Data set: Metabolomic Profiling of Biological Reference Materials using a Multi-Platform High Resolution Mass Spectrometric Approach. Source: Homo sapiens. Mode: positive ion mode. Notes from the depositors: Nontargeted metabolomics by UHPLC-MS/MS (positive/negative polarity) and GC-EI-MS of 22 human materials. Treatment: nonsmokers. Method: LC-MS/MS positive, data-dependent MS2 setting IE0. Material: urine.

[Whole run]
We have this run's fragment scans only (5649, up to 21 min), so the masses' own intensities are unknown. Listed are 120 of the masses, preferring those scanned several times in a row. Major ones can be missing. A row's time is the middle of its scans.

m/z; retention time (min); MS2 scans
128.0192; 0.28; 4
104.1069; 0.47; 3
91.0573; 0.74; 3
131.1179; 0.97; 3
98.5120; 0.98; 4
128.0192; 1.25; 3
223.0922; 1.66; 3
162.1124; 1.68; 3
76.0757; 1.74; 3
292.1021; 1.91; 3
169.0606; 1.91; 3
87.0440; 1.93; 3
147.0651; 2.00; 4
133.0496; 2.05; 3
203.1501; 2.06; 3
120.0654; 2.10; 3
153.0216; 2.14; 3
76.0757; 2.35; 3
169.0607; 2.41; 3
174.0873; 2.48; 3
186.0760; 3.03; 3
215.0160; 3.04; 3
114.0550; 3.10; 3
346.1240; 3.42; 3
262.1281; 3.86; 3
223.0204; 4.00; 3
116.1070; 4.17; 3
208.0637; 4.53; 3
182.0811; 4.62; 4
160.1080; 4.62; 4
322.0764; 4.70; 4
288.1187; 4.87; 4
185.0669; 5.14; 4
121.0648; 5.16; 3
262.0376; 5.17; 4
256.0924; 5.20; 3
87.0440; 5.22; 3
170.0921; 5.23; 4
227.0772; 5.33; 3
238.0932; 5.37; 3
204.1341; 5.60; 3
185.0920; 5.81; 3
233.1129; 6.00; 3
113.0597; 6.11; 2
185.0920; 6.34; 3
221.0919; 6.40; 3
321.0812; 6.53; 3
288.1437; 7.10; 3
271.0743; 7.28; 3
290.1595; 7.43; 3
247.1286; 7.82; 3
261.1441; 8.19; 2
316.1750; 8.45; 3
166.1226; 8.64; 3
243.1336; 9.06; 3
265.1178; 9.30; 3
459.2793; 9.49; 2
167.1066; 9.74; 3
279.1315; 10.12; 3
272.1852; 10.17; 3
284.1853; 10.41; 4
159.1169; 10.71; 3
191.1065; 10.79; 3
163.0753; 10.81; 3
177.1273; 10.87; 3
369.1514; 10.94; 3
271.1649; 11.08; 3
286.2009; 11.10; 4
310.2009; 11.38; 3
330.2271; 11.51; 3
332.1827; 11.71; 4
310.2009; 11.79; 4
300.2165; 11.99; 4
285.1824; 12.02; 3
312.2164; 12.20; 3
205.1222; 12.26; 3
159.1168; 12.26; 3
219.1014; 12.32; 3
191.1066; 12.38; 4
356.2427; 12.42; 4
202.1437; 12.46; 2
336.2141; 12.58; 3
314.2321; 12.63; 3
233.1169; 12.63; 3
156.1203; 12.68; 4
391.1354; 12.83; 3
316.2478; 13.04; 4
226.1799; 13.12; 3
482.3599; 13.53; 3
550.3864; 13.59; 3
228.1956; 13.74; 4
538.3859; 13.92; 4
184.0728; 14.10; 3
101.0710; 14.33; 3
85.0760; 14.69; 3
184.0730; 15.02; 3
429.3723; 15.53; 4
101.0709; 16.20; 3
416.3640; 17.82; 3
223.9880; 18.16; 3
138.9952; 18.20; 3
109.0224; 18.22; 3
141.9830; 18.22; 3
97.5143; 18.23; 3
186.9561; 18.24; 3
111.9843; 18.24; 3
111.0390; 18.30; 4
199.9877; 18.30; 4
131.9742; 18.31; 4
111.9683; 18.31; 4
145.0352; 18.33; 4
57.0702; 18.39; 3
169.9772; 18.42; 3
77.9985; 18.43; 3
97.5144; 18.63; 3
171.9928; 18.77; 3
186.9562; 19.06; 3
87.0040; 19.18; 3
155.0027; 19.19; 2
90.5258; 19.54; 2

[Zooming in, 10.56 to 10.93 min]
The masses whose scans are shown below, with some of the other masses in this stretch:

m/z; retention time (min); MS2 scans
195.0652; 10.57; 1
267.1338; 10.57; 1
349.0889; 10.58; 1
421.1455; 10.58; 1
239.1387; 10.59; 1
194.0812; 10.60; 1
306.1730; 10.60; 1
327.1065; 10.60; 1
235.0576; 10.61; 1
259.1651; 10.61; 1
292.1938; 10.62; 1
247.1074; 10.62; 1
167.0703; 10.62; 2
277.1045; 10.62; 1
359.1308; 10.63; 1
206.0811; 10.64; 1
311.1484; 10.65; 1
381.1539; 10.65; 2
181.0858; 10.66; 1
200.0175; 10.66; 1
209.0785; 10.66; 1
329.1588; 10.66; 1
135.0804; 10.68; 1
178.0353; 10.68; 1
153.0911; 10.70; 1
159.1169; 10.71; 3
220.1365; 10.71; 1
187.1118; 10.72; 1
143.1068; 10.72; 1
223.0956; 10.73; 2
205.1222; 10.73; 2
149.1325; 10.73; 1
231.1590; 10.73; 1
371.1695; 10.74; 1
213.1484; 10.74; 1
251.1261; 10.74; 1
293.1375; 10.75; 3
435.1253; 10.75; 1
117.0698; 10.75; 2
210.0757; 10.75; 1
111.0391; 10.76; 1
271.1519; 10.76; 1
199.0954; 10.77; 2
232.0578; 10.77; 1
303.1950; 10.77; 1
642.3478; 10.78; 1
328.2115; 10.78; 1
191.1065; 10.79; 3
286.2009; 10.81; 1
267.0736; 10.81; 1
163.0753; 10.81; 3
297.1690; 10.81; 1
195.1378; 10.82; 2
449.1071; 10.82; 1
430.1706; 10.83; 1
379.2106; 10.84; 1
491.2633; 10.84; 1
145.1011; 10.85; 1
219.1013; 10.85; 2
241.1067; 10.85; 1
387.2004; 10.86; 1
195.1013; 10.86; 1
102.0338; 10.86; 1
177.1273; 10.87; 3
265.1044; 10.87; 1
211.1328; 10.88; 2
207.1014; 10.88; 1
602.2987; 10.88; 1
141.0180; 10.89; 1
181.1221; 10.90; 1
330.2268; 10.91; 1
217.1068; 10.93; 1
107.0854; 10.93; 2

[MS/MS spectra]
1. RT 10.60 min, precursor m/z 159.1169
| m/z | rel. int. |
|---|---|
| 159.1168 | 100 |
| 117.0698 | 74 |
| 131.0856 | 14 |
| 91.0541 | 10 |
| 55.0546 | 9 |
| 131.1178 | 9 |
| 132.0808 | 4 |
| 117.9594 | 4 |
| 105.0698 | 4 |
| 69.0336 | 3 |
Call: Composition C12H15+; not identified further.
Annotated peaks:
- m/z 55.0546 C4H7+
- m/z 91.0541 C7H7+ (loss of C5H8)
- m/z 105.0698 C8H9+ (loss of C4H6)
- m/z 117.0698 C9H9+ (loss of C3H6)
- m/z 131.0856 C10H11+ (loss of C2H4)
- m/z 159.1168 precursor
Structure candidates for C12H16O [M+H-H2O]+, most likely first:
- 2,2,3-trimethyl-1,3-dihydroinden-1-ol, CC1c2ccccc2C(O)C1(C)C: 3%
- 4,4-dimethyl-2,3-dihydro-1H-naphthalen-1-ol, CC1(C)CCC(O)c2ccccc21: 3%
- 7-methyl-6,7,8,9-tetrahydro-5H-benzo[7]annulen-5-ol, CC1CCc2ccccc2C(O)C1: 3%
- 1,2-dimethyl-3,4-dihydro-2H-naphthalen-1-ol, CC1CCc2ccccc2C1(C)O: 3%
- something else: 88%

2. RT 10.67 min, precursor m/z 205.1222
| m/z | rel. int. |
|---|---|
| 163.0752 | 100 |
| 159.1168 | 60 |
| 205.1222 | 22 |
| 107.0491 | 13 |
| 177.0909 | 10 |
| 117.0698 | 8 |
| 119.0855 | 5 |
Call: Composition C13H17O2+; not identified further.
Annotated peaks:
- m/z 107.0491 C7H7O+ (loss of C6H10O)
- m/z 117.0698 C9H9+ (loss of C4H8O2)
- m/z 119.0855 C9H11+ (loss of C4H6O2)
- m/z 159.1168 C12H15+ (loss of CH2O2)
- m/z 163.0752 C10H11O2+ (loss of C3H6)
- m/z 177.0909 C11H13O2+ (loss of C2H4)
- m/z 205.1222 precursor

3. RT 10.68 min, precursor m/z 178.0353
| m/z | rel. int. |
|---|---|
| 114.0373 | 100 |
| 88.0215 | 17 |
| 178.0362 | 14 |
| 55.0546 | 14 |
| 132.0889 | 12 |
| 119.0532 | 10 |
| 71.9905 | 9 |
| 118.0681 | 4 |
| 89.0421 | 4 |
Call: C6H11NOS2, seen as [M+H]+. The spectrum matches sulforaphane, CS(=O)CCCCN=C=S (MSI level 2).
Annotated peaks:
- m/z 55.0546 C4H7+
- m/z 71.9905 C2H2NS+
- m/z 114.0373 C5H8NS+ from *CCCCN=C=S
- m/z 118.0681 C5H12NS+ (loss of COS)
- m/z 119.0532 C5H11OS+ from *CCCCS(C)=O
- m/z 178.0362 precursor

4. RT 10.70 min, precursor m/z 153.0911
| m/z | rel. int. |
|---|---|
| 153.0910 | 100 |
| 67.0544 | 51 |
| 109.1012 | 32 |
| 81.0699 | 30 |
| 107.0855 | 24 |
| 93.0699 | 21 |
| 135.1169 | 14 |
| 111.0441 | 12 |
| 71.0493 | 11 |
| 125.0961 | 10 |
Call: Composition C9H13O2+; not identified further.
Annotated peaks:
- m/z 67.0544 C5H7+ (loss of C4H6O2)
- m/z 71.0493 C4H7O+ (loss of C5H6O)
- m/z 81.0699 C6H9+ (loss of C3H4O2)
- m/z 93.0699 C7H9+ (loss of C2H4O2)
- m/z 107.0855 C8H11+ (loss of CH2O2)
- m/z 109.1012 C8H13+ (loss of CO2)
- m/z 111.0441 C6H7O2+ (loss of C3H6)
- m/z 125.0961 C8H13O+ (loss of CO)
- m/z 153.0910 precursor

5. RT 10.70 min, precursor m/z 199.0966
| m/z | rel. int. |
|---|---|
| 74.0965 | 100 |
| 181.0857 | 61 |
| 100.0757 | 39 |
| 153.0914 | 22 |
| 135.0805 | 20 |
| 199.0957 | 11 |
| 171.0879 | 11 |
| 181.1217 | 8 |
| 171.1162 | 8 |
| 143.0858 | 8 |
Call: C10H15O4+; most likely C10H14O4 as [M+H]+. No structure assigned.

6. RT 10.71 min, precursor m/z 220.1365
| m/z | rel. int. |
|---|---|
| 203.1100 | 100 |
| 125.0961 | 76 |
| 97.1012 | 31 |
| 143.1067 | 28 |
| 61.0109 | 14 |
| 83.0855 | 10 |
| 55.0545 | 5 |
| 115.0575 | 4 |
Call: Composition C10H22NO2S+; not identified further. Likely class: Lactones.
Annotated peaks:
- m/z 55.0545 C4H7+
- m/z 61.0109 C2H5S+
- m/z 83.0855 C6H11+
- m/z 97.1012 C7H13+
- m/z 115.0575 C6H11S+
- m/z 125.0961 C8H13O+
- m/z 143.1067 C8H15O2+ (loss of C2H7NS)
- m/z 203.1100 C10H19O2S+ (loss of NH3)

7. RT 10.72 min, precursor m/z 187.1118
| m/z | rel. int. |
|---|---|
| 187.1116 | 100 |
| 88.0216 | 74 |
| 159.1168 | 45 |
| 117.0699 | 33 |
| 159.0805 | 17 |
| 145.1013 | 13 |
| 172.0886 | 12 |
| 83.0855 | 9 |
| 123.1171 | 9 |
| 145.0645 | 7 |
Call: Composition C13H15O+; not identified further.
Annotated peaks:
- m/z 83.0855 C6H11+
- m/z 117.0699 C9H9+ (loss of C4H6O)
- m/z 145.0645 C10H9O+ (loss of C3H6)
- m/z 145.1013 C11H13+ (loss of C2H2O)
- m/z 159.0805 C11H11O+ (loss of C2H4)
- m/z 159.1168 C12H15+ (loss of CO)
- m/z 172.0886 C12H12O+•
- m/z 187.1116 precursor

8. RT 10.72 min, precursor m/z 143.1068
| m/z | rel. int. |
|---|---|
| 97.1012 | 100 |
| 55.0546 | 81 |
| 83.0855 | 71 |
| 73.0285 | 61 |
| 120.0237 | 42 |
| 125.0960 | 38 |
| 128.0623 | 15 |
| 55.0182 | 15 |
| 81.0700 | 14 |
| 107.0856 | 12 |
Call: Composition C8H15O2+; not identified further.
Annotated peaks:
- m/z 55.0182 C3H3O+ (loss of C5H12O)
- m/z 55.0546 C4H7+ (loss of C4H8O2)
- m/z 73.0285 C3H5O2+ (loss of C5H10)
- m/z 81.0700 C6H9+ (loss of C2H6O2)
- m/z 83.0855 C6H11+ (loss of C2H4O2)
- m/z 97.1012 C7H13+ (loss of CH2O2)
- m/z 107.0856 C8H11+ (loss of 2 H2O)
- m/z 125.0960 C8H13O+ (loss of H2O)

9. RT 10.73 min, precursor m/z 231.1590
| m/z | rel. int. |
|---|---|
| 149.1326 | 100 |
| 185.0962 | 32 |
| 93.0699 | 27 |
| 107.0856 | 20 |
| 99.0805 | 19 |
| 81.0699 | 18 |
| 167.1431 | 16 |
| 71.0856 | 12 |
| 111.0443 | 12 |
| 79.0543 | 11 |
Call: C12H23O4+; most likely C12H22O4 as [M+H]+. No structure assigned. Likely class: Fatty Acyls.
Annotated peaks:
- m/z 71.0856 C5H11+
- m/z 79.0543 C6H7+
- m/z 81.0699 C6H9+
- m/z 93.0699 C7H9+
- m/z 99.0805 C6H11O+
- m/z 107.0856 C8H11+
- m/z 111.0443 C6H7O2+
- m/z 149.1326 C11H17+
- m/z 167.1431 C11H19O+ (loss of CH2O2 + H2O)

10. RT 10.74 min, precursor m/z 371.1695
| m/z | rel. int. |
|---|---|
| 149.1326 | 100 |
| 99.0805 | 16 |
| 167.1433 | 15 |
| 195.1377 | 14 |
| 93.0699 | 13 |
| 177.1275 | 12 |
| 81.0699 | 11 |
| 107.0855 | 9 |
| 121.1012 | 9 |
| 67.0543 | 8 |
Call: Composition C18H27O8+; not identified further. This ion alone may not settle the call.
Annotated peaks:
- m/z 67.0543 C5H7+
- m/z 81.0699 C6H9+
- m/z 93.0699 C7H9+
- m/z 99.0805 C6H11O+
- m/z 107.0855 C8H11+
- m/z 121.1012 C9H13+
- m/z 149.1326 C11H17+
- m/z 167.1433 C11H19O+
- m/z 177.1275 C12H17O+
- m/z 195.1377 C12H19O2+

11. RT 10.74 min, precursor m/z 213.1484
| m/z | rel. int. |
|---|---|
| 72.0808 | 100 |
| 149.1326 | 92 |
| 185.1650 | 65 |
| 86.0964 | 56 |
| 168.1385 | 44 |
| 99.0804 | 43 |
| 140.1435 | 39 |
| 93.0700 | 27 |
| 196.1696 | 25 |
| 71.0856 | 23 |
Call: Neutral losses: CH2O2 + H2O to 149.1326. Fragments with one fitting formula: 168.1385 C10H18NO+, 149.1326 C11H17+, 140.1435 C9H18N+, 99.0804 C6H11O+, 93.0700 C7H9+, 71.0856 C5H11+.

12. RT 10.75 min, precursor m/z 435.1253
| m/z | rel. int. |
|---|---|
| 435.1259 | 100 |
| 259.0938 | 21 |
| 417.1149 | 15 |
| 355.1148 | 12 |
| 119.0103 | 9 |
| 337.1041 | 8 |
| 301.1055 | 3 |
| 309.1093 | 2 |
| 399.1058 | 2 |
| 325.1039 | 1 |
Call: C19H24NaO10+; most likely C19H24O10 as [M+Na]+. No structure assigned.
Annotated peaks:
- m/z 119.0103 C5H4NaO2+
- m/z 259.0938 C13H16NaO4+
- m/z 301.1055 C15H18NaO5+
- m/z 309.1093 C17H18NaO4+
- m/z 325.1039 C17H18NaO5+
- m/z 355.1148 C18H20NaO6+ (loss of CH4O4)
- m/z 417.1149 C19H22NaO9+ (loss of H2O)
- m/z 435.1259 precursor

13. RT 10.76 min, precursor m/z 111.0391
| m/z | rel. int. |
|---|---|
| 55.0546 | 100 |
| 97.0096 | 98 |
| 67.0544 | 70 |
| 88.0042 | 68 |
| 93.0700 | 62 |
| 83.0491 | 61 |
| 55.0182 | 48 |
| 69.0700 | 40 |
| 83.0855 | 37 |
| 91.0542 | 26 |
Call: No annotation.

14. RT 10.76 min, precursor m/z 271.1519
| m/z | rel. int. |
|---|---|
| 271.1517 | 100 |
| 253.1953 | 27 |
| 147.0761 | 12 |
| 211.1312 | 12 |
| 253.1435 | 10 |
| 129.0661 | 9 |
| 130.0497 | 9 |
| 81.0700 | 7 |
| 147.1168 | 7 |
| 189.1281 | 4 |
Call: Composition C12H24NaO5+; not identified further. This ion alone may not settle the call.

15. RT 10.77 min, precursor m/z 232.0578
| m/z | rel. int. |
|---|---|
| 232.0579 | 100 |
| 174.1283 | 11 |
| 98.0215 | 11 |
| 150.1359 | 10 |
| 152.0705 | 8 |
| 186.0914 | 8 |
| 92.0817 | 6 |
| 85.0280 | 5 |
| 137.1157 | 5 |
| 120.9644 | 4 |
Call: Composition C10H11NNaO4+; not identified further. This ion alone may not settle the call.

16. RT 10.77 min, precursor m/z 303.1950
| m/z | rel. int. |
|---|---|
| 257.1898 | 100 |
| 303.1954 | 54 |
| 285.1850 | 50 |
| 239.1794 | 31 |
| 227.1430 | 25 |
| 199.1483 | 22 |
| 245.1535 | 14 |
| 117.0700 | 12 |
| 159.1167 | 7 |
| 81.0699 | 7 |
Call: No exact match. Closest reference: 9-hydroxy-7-(2-hydroxypropan-2-yl)-1,4a-dimethyl-2,3,4,9,10,10a-hexahydrophenanthrene-1-carboxylic acid, CC(C)(O)c1ccc2c(c1)C(O)CC1C(C)(C(=O)O)CCCC21C ([M+H-H2O]+ 315.1955), shifted by -12.0000 (-C). (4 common, 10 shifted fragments) Ion formula C19H27O3+. The scaffold is a hypothesis.
Annotated peaks:
- m/z 159.1167 C12H15+
- m/z 199.1483 C15H19+
- m/z 239.1794 C18H23+ (loss of CH2O2 + H2O)
- m/z 257.1898 C18H25O+ (loss of CH2O2)
- m/z 285.1850 C19H25O2+ (loss of H2O)
- m/z 303.1954 precursor

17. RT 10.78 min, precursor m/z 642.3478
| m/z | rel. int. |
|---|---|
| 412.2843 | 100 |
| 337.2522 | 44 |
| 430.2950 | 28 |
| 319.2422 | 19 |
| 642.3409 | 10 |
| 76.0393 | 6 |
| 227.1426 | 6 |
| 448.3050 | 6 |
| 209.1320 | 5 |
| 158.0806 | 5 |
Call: Tentatively CC(CCC(=O)NCC(=O)O)C1CCC2C3C(O)CC4CC(OC5OC(C(=O)O)C(O)C(O)C5O)CCC4(C)C3CC(O)C12C or a related isomer (C32H51NO12, [M+H]+).
Annotated peaks:
- m/z 76.0393 C2H6NO2+
- m/z 158.0806 C7H12NO3+
- m/z 209.1320 C16H17+
- m/z 227.1426 C16H19O+
- m/z 319.2422 C24H31+
- m/z 337.2522 C24H33O+
- m/z 412.2843 C26H38NO3+
- m/z 430.2950 C26H40NO4+
- m/z 448.3050 C26H42NO5+
- m/z 642.3409 precursor
Structure candidates for C32H51NO12 [M+H]+, most likely first:
- CC(CCC(=O)NCC(=O)O)C1CCC2C3C(O)CC4CC(OC5OC(C(=O)O)C(O)C(O)C5O)CCC4(C)C3CC(O)C12C: 19%
- CC(CCC(=O)NCC(=O)O)C1CCC2C3CCC4CC(OC5OC(C(=O)O)C(O)C(O)C5O)CC(O)C4(C)C3CC(O)C12C: 4%
- CC(CCC(=O)NCC(=O)O)C1CCC2C3C(O)CC4CC(O)CCC4(C)C3CC(OC3OC(C(=O)O)C(O)C(O)C3O)C12C (in silico): 3%
- something else: 74%

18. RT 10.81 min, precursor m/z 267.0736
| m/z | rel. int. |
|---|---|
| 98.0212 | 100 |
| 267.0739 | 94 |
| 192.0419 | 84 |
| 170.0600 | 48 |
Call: C13H12N2NaO3+; most likely C13H12N2O3 as [M+Na]+. No structure assigned.
Annotated peaks:
- m/z 98.0212 C2H5NNaO2+
- m/z 170.0600 C11H8NO+ (loss of C2H4NNaO2)
- m/z 192.0419 C11H7NNaO+ (loss of C2H5NO2)
- m/z 267.0739 precursor
Structure candidates for C13H12N2O3 [M+Na]+, most likely first:
- 2-[3-(1H-indol-2-yl)prop-2-enoylamino]acetic acid, O=C(O)CNC(=O)C=Cc1cc2ccccc2[nH]1: 15%
- Indolyl-3-acryloylglycine, O=C(O)CNC(=O)C=Cc1c[nH]c2ccccc12: 14%
- something else: 71%

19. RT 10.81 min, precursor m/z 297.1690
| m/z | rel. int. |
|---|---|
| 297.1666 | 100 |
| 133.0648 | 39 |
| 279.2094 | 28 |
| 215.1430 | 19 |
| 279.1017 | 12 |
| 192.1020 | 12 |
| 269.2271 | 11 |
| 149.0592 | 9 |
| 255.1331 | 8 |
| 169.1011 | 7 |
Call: Fragments with one fitting formula: 169.1011 C13H13+.

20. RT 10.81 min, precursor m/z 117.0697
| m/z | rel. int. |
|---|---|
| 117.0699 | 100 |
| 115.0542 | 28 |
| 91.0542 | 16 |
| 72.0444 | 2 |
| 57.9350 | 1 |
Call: Composition C9H9+; not identified further.

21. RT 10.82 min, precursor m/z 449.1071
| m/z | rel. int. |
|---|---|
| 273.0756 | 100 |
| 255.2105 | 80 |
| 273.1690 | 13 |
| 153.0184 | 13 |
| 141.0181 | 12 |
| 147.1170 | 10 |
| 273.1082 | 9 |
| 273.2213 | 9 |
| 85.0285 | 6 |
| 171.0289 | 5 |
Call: Best ion formula, uncertain: C21H21O11+.
Annotated peaks:
- m/z 85.0285 C4H5O2+
- m/z 141.0181 C6H5O4+
- m/z 147.1170 C11H15+
- m/z 153.0184 C7H5O4+
- m/z 171.0289 C7H7O5+
- m/z 273.0756 C15H13O5+

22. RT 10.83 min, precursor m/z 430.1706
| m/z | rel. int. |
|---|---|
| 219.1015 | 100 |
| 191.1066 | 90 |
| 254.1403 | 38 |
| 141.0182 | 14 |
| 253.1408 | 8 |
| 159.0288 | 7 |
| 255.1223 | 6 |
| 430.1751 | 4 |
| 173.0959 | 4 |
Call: Comes out with scan 12, and together they fit one molecule, C19H24O10, as [M+Na]+ there and [M+NH4]+ here. The ion is then C19H28NO10+.
Annotated peaks:
- m/z 141.0182 C6H5O4+
- m/z 159.0288 C6H7O5+
- m/z 173.0959 C12H13O+
- m/z 191.1066 C12H15O2+
- m/z 219.1015 C13H15O3+
- m/z 255.1223 C13H19O5+
- m/z 430.1751 precursor
Structure candidates for C19H24O10 [M+NH4]+, most likely first:
- CC(Cc1ccc(C(C)C(=O)OC2OC(C(=O)O)C(O)C(O)C2O)cc1)C(=O)O: 35%
- CC(Cc1ccc(C(C)C(=O)O)cc1)C(=O)OC1OC(C(=O)O)C(O)C(O)C1O (in silico): 4%
- something else: 61%

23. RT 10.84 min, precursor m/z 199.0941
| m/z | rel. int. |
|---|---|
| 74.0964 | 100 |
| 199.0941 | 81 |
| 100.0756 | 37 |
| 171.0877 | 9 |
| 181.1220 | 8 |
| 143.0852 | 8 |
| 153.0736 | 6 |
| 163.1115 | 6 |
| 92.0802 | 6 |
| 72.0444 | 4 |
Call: Fragments with one fitting formula: 171.0877 C6H11N4O2+.

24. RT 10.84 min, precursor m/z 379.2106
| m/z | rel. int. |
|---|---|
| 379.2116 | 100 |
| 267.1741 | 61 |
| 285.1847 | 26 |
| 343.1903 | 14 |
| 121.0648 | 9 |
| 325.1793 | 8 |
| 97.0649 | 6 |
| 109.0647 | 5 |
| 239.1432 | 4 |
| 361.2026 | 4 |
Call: C21H31O6+; most likely C21H30O6 as [M+H]+. No structure assigned. Likely class: Steroids and steroid derivatives.
Annotated peaks:
- m/z 97.0649 C6H9O+
- m/z 109.0647 C7H9O+
- m/z 121.0648 C8H9O+
- m/z 267.1741 C19H23O+
- m/z 285.1847 C19H25O2+ (loss of C2H6O4)
- m/z 325.1793 C21H25O3+ (loss of 3 H2O)
- m/z 343.1903 C21H27O4+ (loss of 2 H2O)
- m/z 379.2116 precursor
Structure candidates for C21H30O6 [M+H]+, most likely first:
- 6-beta-Hydroxycortisol, CC12CCC(=O)C=C1C(O)CC1C2C(O)CC2(C)C1CCC2(O)C(=O)CO: 24%
- 18-hydroxycortisol, CC12CCC(=O)C=C1CCC1C2C(O)CC2(CO)C1CCC2(O)C(=O)CO: 17%
- CC12C=CC(=O)CC1(O)CCC1C2C(O)CC2(C)C1CCC2(O)C(=O)CO: 8%
- CC12CCC(=O)C=C1CC(O)C1C2C(O)CC2(C)C1CCC2(O)C(=O)CO: 7%
- CC12CCC(=O)C=C1CCC1C2C(O)CC2(C)C1CCC2(O)C(=O)C(O)O: 5%
- something else: 39%

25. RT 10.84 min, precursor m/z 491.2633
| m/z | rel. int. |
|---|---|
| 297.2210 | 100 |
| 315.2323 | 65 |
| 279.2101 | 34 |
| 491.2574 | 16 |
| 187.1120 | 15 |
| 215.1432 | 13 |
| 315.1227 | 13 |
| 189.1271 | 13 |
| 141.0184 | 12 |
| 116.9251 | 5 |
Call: Composition C27H39O8+; not identified further.
Annotated peaks:
- m/z 141.0184 C6H5O4+
- m/z 187.1120 C13H15O+
- m/z 189.1271 C13H17O+
- m/z 215.1432 C15H19O+
- m/z 279.2101 C21H27+
- m/z 297.2210 C21H29O+
- m/z 315.1227 C18H19O5+
- m/z 315.2323 C21H31O2+

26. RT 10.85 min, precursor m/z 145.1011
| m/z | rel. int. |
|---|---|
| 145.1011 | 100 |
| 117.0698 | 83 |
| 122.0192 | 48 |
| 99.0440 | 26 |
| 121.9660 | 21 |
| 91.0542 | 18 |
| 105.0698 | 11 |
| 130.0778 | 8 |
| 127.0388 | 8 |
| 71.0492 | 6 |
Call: Best ion formula, uncertain: C11H13+.
Annotated peaks:
- m/z 91.0542 C7H7+ (loss of C4H6)
- m/z 105.0698 C8H9+ (loss of C3H4)
- m/z 117.0698 C9H9+ (loss of C2H4)
- m/z 145.1011 precursor

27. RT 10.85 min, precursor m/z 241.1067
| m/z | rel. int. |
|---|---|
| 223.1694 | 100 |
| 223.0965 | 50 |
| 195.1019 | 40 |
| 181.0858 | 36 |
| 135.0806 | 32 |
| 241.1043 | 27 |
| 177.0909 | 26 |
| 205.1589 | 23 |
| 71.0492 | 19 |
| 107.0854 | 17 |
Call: C12H17O5+; most likely C12H16O5 as [M+H]+. No structure assigned.
Annotated peaks:
- m/z 71.0492 C4H7O+
- m/z 107.0854 C8H11+
- m/z 135.0806 C9H11O+
- m/z 177.0909 C11H13O2+ (loss of CH2O2 + H2O)
- m/z 181.0858 C10H13O3+ (loss of C2H4O2)
- m/z 195.1019 C11H15O3+ (loss of CH2O2)
- m/z 223.0965 C12H15O4+ (loss of H2O)
- m/z 241.1043 precursor

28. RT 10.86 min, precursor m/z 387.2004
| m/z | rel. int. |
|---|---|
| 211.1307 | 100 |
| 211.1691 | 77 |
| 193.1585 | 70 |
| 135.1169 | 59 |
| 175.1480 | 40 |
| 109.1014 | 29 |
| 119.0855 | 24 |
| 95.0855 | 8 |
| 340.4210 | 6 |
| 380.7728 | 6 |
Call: C19H31O8+; most likely C19H30O8 as [M+H]+. No structure assigned.
Annotated peaks:
- m/z 95.0855 C7H11+
- m/z 109.1014 C8H13+
- m/z 119.0855 C9H11+
- m/z 135.1169 C10H15+
- m/z 175.1480 C13H19+
- m/z 193.1585 C13H21O+
- m/z 211.1691 C13H23O2+

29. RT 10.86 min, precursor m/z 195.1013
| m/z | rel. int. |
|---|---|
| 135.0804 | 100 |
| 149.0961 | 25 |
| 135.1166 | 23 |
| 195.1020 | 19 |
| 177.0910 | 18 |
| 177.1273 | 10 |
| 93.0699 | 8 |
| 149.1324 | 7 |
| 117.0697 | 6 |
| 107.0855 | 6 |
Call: Composition C11H15O3+; not identified further.
Annotated peaks:
- m/z 93.0699 C7H9+
- m/z 107.0855 C8H11+ (loss of C3H4O3)
- m/z 117.0697 C9H9+ (loss of C2H6O3)
- m/z 135.0804 C9H11O+ (loss of C2H4O2)
- m/z 149.0961 C10H13O+ (loss of CH2O2)
- m/z 177.0910 C11H13O2+ (loss of H2O)
- m/z 195.1020 precursor

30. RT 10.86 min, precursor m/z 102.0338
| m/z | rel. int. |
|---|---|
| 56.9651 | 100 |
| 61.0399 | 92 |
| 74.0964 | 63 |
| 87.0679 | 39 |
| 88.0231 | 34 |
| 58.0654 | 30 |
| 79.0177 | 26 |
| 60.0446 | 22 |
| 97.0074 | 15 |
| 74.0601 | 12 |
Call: Best ion formula, uncertain: C7H4N+. This ion alone may not settle the call.

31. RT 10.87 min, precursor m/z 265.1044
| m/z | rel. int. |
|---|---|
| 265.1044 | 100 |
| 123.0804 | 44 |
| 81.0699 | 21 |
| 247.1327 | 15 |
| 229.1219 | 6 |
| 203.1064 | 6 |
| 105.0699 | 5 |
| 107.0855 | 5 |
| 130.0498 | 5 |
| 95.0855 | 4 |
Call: Composition C12H18NaO5+; not identified further. This ion alone may not settle the call.
Annotated peaks:
- m/z 81.0699 C6H9+
- m/z 95.0855 C7H11+
- m/z 105.0699 C8H9+
- m/z 107.0855 C8H11+
- m/z 123.0804 C8H11O+
- m/z 265.1044 precursor

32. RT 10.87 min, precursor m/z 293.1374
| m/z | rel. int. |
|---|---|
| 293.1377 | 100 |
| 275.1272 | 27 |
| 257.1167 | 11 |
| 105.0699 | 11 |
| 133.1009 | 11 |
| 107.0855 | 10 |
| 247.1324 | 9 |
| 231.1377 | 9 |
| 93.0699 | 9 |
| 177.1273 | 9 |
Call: Best ion formula, uncertain: C16H21O5+.
Annotated peaks:
- m/z 93.0699 C7H9+
- m/z 105.0699 C8H9+
- m/z 107.0855 C8H11+
- m/z 133.1009 C10H13+
- m/z 177.1273 C12H17O+
- m/z 231.1377 C15H19O2+ (loss of CH2O3)
- m/z 247.1324 C15H19O3+ (loss of CH2O2)
- m/z 257.1167 C16H17O3+ (loss of 2 H2O)
- m/z 275.1272 C16H19O4+ (loss of H2O)
- m/z 293.1377 precursor

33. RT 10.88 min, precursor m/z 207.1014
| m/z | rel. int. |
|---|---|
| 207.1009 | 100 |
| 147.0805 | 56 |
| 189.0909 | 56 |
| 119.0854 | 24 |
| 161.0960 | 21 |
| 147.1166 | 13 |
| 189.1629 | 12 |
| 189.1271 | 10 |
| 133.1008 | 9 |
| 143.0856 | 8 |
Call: Composition C12H15O3+; not identified further.
Annotated peaks:
- m/z 119.0854 C9H11+ (loss of C3H4O3)
- m/z 133.1008 C10H13+ (loss of C2H2O3)
- m/z 143.0856 C11H11+ (loss of CH2O2 + H2O)
- m/z 147.0805 C10H11O+ (loss of C2H4O2)
- m/z 161.0960 C11H13O+ (loss of CH2O2)
- m/z 189.0909 C12H13O2+ (loss of H2O)
- m/z 207.1009 precursor

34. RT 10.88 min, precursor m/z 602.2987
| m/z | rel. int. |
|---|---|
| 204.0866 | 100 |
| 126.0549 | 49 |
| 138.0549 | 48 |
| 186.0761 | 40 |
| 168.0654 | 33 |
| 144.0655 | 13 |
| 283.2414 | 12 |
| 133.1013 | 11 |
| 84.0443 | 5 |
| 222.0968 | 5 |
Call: Best ion formula, uncertain: C29H48NO10S+.
Annotated peaks:
- m/z 84.0443 C4H6NO+
- m/z 126.0549 C6H8NO2+
- m/z 133.1013 C10H13+
- m/z 138.0549 C7H8NO2+
- m/z 144.0655 C6H10NO3+
- m/z 168.0654 C8H10NO3+
- m/z 186.0761 C8H12NO4+
- m/z 204.0866 C8H14NO5+
- m/z 222.0968 C8H16NO6+
- m/z 283.2414 C21H31+

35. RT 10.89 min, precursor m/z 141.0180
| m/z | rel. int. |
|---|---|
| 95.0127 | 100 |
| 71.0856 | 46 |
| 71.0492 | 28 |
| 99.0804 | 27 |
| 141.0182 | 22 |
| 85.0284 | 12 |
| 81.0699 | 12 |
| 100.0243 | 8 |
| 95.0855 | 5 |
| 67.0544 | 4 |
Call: Composition C6H5O4+; not identified further.

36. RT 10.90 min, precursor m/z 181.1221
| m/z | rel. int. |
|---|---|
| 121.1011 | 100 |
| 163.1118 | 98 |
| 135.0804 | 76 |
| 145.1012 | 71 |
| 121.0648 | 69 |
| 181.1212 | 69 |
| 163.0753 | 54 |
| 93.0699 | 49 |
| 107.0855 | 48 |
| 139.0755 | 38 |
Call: Composition C11H17O2+; not identified further.
Annotated peaks:
- m/z 93.0699 C7H9+ (loss of C4H8O2)
- m/z 107.0855 C8H11+ (loss of C3H6O2)
- m/z 121.0648 C8H9O+ (loss of C3H8O)
- m/z 121.1011 C9H13+ (loss of C2H4O2)
- m/z 135.0804 C9H11O+ (loss of C2H6O)
- m/z 139.0755 C8H11O2+ (loss of C3H6)
- m/z 145.1012 C11H13+ (loss of 2 H2O)
- m/z 163.1118 C11H15O+ (loss of H2O)
- m/z 181.1212 precursor

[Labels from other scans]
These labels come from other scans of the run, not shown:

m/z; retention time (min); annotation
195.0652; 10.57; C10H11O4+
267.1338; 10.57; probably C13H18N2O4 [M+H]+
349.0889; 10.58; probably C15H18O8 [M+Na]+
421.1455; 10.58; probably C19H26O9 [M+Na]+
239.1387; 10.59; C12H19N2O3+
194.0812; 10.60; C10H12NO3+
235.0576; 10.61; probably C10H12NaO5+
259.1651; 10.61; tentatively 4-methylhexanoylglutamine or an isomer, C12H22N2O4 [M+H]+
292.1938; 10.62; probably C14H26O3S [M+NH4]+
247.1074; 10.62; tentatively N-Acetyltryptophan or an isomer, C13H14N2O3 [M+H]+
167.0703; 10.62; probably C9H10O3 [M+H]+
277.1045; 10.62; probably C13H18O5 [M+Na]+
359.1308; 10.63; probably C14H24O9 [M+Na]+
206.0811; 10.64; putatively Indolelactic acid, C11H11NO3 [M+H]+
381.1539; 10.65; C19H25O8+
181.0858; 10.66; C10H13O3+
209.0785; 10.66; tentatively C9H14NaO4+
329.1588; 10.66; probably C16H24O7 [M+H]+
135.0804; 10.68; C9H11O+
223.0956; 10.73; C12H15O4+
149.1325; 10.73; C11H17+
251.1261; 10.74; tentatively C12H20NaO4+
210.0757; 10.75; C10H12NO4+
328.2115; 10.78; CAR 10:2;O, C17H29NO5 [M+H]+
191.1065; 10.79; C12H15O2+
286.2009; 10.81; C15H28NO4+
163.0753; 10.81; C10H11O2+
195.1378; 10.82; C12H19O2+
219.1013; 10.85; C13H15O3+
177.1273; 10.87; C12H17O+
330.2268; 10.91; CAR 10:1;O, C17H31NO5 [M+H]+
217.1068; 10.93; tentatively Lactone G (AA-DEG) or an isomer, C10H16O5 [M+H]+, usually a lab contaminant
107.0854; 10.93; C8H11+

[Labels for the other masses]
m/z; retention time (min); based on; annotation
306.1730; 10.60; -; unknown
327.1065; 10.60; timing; probably [M+H]+ of the molecule that gives 349.0889 (C15H18O8)
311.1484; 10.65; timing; probably [M+H-H2O]+ of the molecule that gives 329.1588 (C16H24O7)
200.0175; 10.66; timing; probably [M+Na]+ of the molecule that gives 178.0353 (putatively sulforaphane)
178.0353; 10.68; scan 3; putatively sulforaphane, C6H11NOS2 [M+H]+
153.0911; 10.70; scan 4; C9H13O2+
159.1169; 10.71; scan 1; C12H15+
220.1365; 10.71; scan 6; C10H22NO2S+
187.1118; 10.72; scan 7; C13H15O+
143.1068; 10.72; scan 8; C8H15O2+
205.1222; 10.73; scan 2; C13H17O2+
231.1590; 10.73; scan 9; probably C12H22O4 [M+H]+
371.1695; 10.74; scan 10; probably C18H27O8+
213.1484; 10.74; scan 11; unknown
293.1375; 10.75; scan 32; tentatively C16H21O5+
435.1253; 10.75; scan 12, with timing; probably [M+Na]+ of the molecule that gives 430.1706 (C19H24O10)
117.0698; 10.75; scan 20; probably C9H9+
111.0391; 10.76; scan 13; unknown
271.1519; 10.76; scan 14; probably C12H24NaO5+
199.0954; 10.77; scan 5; probably C10H14O4 [M+H]+
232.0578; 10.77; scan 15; probably C10H11NNaO4+
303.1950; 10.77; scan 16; C19H27O3+
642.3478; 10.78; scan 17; tentatively CC(CCC(=O)NCC(=O)O)C1CCC2C3C(O)CC4CC(OC5OC(C(=O)O)C(O)C(O)C5O)CCC4(C)C3CC(O)C12C or an isomer, C32H51NO12 [M+H]+
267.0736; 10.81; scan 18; probably C13H12N2O3 [M+Na]+
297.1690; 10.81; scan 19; unknown
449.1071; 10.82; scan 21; tentatively C21H21O11+
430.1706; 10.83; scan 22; probably C19H24O10 [M+NH4]+
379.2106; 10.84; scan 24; probably C21H30O6 [M+H]+
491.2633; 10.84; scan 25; C27H39O8+
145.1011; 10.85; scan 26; tentatively C11H13+
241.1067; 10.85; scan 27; probably C12H16O5 [M+H]+
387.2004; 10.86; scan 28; probably C19H30O8 [M+H]+
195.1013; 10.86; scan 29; C11H15O3+
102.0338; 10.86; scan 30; tentatively C7H4N+
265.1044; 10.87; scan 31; probably C12H18NaO5+
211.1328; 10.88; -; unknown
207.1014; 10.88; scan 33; C12H15O3+
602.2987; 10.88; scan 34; tentatively C29H48NO10S+
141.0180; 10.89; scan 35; probably C6H5O4+
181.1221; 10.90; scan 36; C11H17O2+

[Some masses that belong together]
- At 10.58 min, 2 masses probably come from one molecule, C15H18O8: 349.0889 [M+Na]+ and 327.1065 [M+H]+.
- At 10.66 min, 2 masses probably come from one molecule, C16H24O7: 329.1588 [M+H]+ and 311.1484 [M+H-H2O]+.
- At 10.68 min, 2 masses probably come from one molecule, putatively sulforaphane (C6H11NOS2): 178.0353 [M+H]+ and 200.0175 [M+Na]+.
- At 10.83 min, 2 masses probably come from one molecule, C19H24O10: 430.1706 [M+NH4]+ and 435.1253 [M+Na]+.